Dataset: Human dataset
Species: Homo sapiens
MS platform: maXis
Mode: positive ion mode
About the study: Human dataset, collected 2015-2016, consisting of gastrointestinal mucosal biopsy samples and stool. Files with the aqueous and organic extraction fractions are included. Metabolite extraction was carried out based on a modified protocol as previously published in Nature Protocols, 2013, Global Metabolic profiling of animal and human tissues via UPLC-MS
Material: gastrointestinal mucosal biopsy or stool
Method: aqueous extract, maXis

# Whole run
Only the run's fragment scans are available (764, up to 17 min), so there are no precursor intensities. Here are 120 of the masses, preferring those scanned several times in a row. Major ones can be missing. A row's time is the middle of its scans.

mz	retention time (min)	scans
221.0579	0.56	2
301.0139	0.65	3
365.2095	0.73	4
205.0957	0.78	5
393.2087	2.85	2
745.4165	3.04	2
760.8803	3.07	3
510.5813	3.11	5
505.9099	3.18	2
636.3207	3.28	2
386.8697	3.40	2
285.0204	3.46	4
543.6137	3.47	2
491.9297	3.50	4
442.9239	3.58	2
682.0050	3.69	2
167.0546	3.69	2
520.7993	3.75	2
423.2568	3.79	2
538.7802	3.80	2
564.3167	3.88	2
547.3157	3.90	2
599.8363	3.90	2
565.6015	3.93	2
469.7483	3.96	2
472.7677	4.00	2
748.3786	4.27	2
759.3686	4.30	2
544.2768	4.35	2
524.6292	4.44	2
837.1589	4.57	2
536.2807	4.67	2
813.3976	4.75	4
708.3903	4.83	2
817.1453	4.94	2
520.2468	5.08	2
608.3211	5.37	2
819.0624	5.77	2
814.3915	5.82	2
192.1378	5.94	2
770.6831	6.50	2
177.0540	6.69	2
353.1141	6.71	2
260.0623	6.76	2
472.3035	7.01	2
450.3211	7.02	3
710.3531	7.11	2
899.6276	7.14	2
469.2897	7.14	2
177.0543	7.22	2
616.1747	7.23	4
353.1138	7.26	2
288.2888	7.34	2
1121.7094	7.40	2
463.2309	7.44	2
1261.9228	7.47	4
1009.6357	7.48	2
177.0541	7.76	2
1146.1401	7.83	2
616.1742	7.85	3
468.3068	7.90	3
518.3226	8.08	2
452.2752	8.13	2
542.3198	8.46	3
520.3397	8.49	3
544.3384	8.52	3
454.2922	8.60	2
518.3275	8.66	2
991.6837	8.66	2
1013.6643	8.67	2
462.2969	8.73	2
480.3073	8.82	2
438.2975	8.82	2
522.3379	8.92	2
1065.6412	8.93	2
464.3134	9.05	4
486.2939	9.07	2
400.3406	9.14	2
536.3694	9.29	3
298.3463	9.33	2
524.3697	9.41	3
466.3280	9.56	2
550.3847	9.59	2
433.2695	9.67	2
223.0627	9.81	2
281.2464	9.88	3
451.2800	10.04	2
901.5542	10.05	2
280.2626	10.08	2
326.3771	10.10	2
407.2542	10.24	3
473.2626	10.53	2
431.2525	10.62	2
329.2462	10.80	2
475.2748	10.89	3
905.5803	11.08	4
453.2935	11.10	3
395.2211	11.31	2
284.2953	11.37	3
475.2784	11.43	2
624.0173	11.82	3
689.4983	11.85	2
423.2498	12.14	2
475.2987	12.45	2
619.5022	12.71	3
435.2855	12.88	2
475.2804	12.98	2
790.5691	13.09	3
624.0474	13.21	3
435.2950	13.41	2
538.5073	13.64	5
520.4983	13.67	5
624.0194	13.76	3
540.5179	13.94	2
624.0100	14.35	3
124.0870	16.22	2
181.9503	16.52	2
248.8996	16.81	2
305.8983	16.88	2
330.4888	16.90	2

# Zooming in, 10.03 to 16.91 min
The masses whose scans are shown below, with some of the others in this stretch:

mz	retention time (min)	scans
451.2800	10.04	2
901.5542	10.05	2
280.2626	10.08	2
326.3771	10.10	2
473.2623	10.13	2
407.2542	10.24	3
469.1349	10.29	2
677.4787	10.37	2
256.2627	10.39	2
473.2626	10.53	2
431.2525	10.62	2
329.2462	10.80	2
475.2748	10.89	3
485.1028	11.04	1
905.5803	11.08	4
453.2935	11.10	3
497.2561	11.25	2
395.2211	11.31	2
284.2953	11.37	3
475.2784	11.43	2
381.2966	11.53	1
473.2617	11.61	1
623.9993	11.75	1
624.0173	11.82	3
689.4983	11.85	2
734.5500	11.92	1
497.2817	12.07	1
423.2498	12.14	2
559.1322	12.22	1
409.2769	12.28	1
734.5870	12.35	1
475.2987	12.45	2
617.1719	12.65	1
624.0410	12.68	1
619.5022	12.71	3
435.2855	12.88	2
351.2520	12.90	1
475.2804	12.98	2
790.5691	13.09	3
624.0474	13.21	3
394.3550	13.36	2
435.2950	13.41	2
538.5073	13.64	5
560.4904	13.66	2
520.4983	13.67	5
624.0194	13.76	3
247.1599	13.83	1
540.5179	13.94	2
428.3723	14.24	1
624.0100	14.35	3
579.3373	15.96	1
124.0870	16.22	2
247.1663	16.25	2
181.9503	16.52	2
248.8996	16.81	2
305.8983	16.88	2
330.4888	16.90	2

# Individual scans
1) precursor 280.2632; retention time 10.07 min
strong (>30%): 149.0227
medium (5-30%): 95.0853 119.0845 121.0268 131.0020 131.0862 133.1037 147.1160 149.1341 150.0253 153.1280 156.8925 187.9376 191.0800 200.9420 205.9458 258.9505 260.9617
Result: Best ion formula, uncertain: C18H34NO+. Much of the strong signal is not assigned to this ion.

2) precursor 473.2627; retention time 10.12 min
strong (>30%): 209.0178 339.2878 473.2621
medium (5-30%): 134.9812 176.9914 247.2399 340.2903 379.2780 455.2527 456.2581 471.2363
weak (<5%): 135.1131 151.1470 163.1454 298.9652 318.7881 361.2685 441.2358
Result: Tentatively CCCCCCCCC=CCCCCCCCC(=O)OCC(O)COP(=O)(O)OC or a related isomer (C22H43O7P, [M+Na]+). Confidence 0.50. Class: Glycerophospholipids.
Structure candidates for C22H43O7P [M+Na]+, most likely first:
CCCCCCCCC=CCCCCCCCC(=O)OCC(O)COP(=O)(O)OC, p=0.23
(2-methoxy-3-phosphonooxypropyl) (Z)-octadec-9-enoate, CCCCCCCCC=CCCCCCCCC(=O)OCC(COP(=O)(O)O)OC, p=0.20
CCCCCCCCC=CCCCCCCCC(=O)OCC(O)COCP(=O)(O)O, p=0.18
other, p=0.39
Annotated peaks:
m/z 473.2621 precursor
m/z 455.2527 C22H41NaO6P+ (H2O lost)
m/z 441.2358 C21H39NaO6P+ (CH4O lost)
m/z 379.2780 C21H40NaO4+ (CH3O3P lost)
m/z 361.2685 C21H38NaO3+
m/z 209.0178 C4H11NaO6P+
m/z 176.9914 C3H7NaO5P+
m/z 151.1470 C11H19+
m/z 134.9812 CH5NaO4P+

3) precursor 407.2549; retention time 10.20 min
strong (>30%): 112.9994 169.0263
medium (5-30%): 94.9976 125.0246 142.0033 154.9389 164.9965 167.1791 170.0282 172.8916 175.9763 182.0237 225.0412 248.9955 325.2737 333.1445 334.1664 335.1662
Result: Best ion formula, uncertain: C20H40O6P+. Another ion of the same compound would help confirm this. Confidence 0.68.
Annotated peaks:
m/z 325.2737 C20H37O3+ (H3O3P lost)
m/z 169.0263 C4H10O5P+
m/z 167.1791 C12H23+
m/z 112.9994 CH6O4P+

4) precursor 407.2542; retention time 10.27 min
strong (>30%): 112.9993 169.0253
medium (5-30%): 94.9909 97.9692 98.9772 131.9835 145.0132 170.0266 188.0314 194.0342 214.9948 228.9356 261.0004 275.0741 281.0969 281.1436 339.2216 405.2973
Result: Best ion formula, uncertain: C20H40O6P+. Another ion of the same compound would help confirm this. Confidence 0.52.
Annotated peaks:
m/z 169.0253 C4H10O5P+
m/z 112.9993 CH6O4P+

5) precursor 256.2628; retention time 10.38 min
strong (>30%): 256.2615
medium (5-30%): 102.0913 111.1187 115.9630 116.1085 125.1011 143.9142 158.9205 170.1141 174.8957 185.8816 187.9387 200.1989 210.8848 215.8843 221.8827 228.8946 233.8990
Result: Best ion formula, uncertain: C16H34NO+.

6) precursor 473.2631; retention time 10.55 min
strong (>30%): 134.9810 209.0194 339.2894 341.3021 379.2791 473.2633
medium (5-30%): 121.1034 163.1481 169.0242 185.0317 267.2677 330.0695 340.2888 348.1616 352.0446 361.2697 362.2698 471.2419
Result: Tentatively CCCCCCCCC=CCCCCCCCC(=O)OCC(O)COP(=O)(O)OC or a related isomer (C22H43O7P, [M+Na]+). Confidence 0.50. Class: Glycerophospholipids.
Structure candidates for C22H43O7P [M+Na]+, most likely first:
CCCCCCCCC=CCCCCCCCC(=O)OCC(O)COP(=O)(O)OC, p=0.40
CCCCCCCCC=CCCCCCCCC(=O)OC(CO)COP(=O)(O)OC, p=0.04
other, p=0.56
Annotated peaks:
m/z 473.2633 precursor
m/z 379.2791 C21H40NaO4+ (CH3O3P lost)
m/z 361.2697 C21H38NaO3+
m/z 341.3021 C21H41O3+
m/z 339.2894 C21H39O3+
m/z 267.2677 C18H35O+
m/z 185.0317 C6H11NaO3P+
m/z 163.1481 C12H19+
m/z 134.9810 CH5NaO4P+

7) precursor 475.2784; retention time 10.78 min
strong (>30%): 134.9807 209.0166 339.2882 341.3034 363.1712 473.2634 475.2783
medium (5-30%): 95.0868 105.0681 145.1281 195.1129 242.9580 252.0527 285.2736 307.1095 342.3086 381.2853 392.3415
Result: Best ion formula, uncertain: C22H45NaO7P+.

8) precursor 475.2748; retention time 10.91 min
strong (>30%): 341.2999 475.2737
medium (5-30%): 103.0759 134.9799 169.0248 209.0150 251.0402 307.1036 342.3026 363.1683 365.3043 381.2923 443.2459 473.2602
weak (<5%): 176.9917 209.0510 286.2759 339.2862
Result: The ion is C22H45NaO7P+. A better scan would help confirm this.

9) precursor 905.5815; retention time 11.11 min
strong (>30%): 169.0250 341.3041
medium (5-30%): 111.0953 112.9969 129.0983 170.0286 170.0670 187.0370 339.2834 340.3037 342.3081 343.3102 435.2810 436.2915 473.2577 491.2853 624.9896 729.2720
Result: Best ion formula, uncertain: C44H91O14P2+. A better scan would help confirm this. Confidence 0.89.
Annotated peaks:
m/z 341.3041 C21H41O3+
m/z 169.0250 C4H10O5P+

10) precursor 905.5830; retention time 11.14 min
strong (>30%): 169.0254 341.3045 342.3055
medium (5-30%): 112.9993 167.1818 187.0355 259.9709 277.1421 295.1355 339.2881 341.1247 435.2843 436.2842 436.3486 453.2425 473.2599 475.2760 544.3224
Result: Likely formula C22H45O7P ([2M+H]+, ion C44H91O14P2+). Another ion of the same compound would help confirm this. Confidence 0.70.
Annotated peaks:
m/z 341.3045 C21H41O3+
m/z 341.1247 C13H27O6P2+
m/z 339.2881 C21H39O3+
m/z 277.1421 C16H21O4+
m/z 187.0355 C4H12O6P+
m/z 169.0254 C4H10O5P+
m/z 112.9993 CH6O4P+

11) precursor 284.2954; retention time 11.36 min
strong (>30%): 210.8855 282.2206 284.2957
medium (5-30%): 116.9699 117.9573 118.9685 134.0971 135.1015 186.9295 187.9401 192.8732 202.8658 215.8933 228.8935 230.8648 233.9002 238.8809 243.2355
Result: Best ion formula, uncertain: C18H38NO+. A better scan would help confirm this. Much of the strong signal is not assigned to this ion.

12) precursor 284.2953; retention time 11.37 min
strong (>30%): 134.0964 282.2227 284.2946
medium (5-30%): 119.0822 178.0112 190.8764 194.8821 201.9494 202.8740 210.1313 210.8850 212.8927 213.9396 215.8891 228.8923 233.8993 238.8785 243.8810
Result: Best ion formula, uncertain: C18H38NO+. A better scan would help confirm this. Much of the strong signal is not assigned to this ion.

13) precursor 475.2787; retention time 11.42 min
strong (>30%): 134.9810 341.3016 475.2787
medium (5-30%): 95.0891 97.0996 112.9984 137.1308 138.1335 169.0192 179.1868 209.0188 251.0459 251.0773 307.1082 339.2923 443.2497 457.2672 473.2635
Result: Likely CCCCCCCCCCCCCCCCCC(=O)OCC(O)COP(=O)(O)OC or a close isomer (C22H45O7P, [M+Na]+).

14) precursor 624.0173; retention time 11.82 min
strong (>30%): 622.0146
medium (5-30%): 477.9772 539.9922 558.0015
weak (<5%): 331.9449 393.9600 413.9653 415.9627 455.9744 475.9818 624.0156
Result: Reads as inorganic or metal-containing ion. Confidence 0.80.

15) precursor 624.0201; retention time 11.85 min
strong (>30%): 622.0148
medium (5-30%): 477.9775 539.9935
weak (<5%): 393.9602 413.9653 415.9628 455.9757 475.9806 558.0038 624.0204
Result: Reads as inorganic or metal-containing ion. Confidence 0.80.

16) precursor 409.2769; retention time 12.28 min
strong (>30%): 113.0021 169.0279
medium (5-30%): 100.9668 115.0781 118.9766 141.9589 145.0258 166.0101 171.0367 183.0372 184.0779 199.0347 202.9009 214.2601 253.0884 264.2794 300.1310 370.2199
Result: No formula scored well. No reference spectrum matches.

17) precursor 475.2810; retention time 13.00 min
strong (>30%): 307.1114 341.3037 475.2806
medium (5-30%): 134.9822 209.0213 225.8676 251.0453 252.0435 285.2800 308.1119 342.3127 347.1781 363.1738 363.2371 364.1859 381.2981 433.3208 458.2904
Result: Best ion formula, uncertain: C22H45NaO7P+. A better scan would help confirm this.

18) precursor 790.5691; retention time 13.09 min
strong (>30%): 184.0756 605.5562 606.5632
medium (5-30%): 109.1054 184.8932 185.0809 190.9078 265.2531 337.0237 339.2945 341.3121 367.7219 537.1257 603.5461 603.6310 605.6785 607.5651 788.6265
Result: Best ion formula, uncertain: C46H81NO7P+. A better scan would help confirm this.

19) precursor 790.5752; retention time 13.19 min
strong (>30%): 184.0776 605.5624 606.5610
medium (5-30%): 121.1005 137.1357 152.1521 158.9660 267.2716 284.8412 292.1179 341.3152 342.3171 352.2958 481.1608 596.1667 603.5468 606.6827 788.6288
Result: Best ion formula, uncertain: C46H81NO7P+. A better scan would help confirm this.

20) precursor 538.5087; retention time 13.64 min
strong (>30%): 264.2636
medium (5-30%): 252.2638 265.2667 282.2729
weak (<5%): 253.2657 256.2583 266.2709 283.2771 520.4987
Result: Best ion formula, uncertain: C34H66NO3+. What was isolated is the M+2 isotope of that ion.

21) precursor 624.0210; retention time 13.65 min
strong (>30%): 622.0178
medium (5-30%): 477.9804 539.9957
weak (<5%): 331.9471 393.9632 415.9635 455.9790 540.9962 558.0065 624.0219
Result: Reads as inorganic or metal-containing ion. Confidence 0.80.

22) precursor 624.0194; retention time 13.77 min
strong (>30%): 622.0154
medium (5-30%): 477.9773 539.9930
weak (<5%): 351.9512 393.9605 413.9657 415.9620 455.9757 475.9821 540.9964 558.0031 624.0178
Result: Reads as inorganic or metal-containing ion. Confidence 0.80.

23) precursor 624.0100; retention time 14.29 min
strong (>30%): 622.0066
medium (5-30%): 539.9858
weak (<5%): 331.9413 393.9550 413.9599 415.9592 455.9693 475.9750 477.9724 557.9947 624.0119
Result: Reads as inorganic or metal-containing ion. Confidence 0.80.

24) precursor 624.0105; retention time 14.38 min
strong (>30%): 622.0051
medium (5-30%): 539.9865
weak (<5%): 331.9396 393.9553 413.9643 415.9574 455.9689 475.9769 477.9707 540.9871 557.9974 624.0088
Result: Reads as inorganic or metal-containing ion. Confidence 0.80.

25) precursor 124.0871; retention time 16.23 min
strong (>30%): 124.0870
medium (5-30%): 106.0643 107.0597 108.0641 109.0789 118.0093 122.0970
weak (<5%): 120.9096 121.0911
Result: Likely formula C6H9N3 ([M+H]+, ion C6H10N3+).

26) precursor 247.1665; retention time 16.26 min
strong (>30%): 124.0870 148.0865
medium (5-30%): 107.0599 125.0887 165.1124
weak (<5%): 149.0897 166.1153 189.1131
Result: Comes out with scan 25, and together they fit one molecule, C6H9N3, as [M+H]+ there and [2M+H]+ here. That would make the ion C12H19N6+.
Annotated peaks:
m/z 165.1124 C8H13N4+ (C4H6N2 lost)
m/z 148.0865 C8H10N3+ (C4H9N3 lost)
m/z 124.0870 C6H10N3+
m/z 107.0599 C6H7N2+

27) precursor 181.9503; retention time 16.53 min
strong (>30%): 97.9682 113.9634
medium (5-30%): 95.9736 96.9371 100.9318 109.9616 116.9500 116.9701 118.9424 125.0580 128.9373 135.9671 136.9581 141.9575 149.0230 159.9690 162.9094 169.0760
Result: Reads as inorganic or metal-containing ion. Confidence 0.80.

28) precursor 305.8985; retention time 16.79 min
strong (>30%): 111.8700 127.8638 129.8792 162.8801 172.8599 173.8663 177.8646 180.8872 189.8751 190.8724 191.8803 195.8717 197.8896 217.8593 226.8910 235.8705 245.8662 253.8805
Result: Reads as inorganic or metal-containing ion. Confidence 0.80.

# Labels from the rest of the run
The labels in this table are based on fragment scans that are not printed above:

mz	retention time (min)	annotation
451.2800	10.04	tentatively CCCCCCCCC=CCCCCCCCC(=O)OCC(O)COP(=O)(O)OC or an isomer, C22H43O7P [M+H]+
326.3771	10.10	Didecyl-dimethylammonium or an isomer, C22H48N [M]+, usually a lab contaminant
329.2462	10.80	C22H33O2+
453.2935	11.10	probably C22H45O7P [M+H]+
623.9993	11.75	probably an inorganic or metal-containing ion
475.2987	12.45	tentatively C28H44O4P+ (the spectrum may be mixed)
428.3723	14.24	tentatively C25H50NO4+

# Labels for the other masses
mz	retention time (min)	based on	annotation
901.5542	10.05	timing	probably [2M+H]+ of the molecule that gives 473.2623 (tentatively CCCCCCCCC=CCCCCCCCC(=O)OCC(O)COP(=O)(O)OC or an isomer)
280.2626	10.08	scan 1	tentatively C18H34NO+ (the spectrum may be mixed)
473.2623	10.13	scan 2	tentatively CCCCCCCCC=CCCCCCCCC(=O)OCC(O)COP(=O)(O)OC or an isomer, C22H43O7P [M+Na]+
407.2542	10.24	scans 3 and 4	tentatively C20H40O6P+
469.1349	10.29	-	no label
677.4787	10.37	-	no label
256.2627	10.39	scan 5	tentatively C16H34NO+
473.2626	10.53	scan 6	tentatively CCCCCCCCC=CCCCCCCCC(=O)OCC(O)COP(=O)(O)OC or an isomer, C22H43O7P [M+Na]+
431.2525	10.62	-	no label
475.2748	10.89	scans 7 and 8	tentatively C22H45NaO7P+
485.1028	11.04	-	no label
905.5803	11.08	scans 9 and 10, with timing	probably [2M+H]+ of the molecule that gives 453.2935 (C22H45O7P)
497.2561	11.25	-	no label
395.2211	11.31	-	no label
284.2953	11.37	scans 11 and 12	tentatively C18H38NO+ (the spectrum may be mixed)
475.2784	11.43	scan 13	likely CCCCCCCCCCCCCCCCCC(=O)OCC(O)COP(=O)(O)OC or an isomer, C22H45O7P [M+Na]+
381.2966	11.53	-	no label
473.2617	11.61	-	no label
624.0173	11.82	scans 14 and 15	probably an inorganic or metal-containing ion
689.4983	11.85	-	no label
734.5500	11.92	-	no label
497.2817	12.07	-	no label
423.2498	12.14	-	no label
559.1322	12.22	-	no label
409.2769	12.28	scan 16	no label
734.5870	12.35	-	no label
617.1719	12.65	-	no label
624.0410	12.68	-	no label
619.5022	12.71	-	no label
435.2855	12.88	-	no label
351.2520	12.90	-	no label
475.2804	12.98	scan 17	tentatively C22H45NaO7P+
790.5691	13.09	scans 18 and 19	tentatively C46H81NO7P+
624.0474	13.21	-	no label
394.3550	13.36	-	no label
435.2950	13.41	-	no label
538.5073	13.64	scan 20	perhaps an isotope peak of C34H66NO3+
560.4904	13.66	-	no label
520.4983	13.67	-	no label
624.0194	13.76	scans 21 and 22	probably an inorganic or metal-containing ion
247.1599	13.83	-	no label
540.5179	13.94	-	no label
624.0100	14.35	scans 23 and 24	probably an inorganic or metal-containing ion
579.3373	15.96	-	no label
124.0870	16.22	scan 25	probably C6H9N3 [M+H]+
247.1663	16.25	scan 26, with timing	probably [2M+H]+ of the molecule that gives 124.0870 (C6H9N3)
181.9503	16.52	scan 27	probably an inorganic or metal-containing ion
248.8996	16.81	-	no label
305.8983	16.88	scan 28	probably an inorganic or metal-containing ion
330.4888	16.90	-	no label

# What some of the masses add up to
- At 10.13 min, 2 masses probably come from one molecule, tentatively CCCCCCCCC=CCCCCCCCC(=O)OCC(O)COP(=O)(O)OC or an isomer (C22H43O7P): 473.2623 [M+Na]+ and 901.5542 [2M+H]+.
- At 11.10 min, 2 masses probably come from one molecule, C22H45O7P: 453.2935 [M+H]+ and 905.5803 [2M+H]+.
- At 16.22 min, 2 masses probably come from one molecule, C6H9N3: 124.0870 [M+H]+ and 247.1663 [2M+H]+.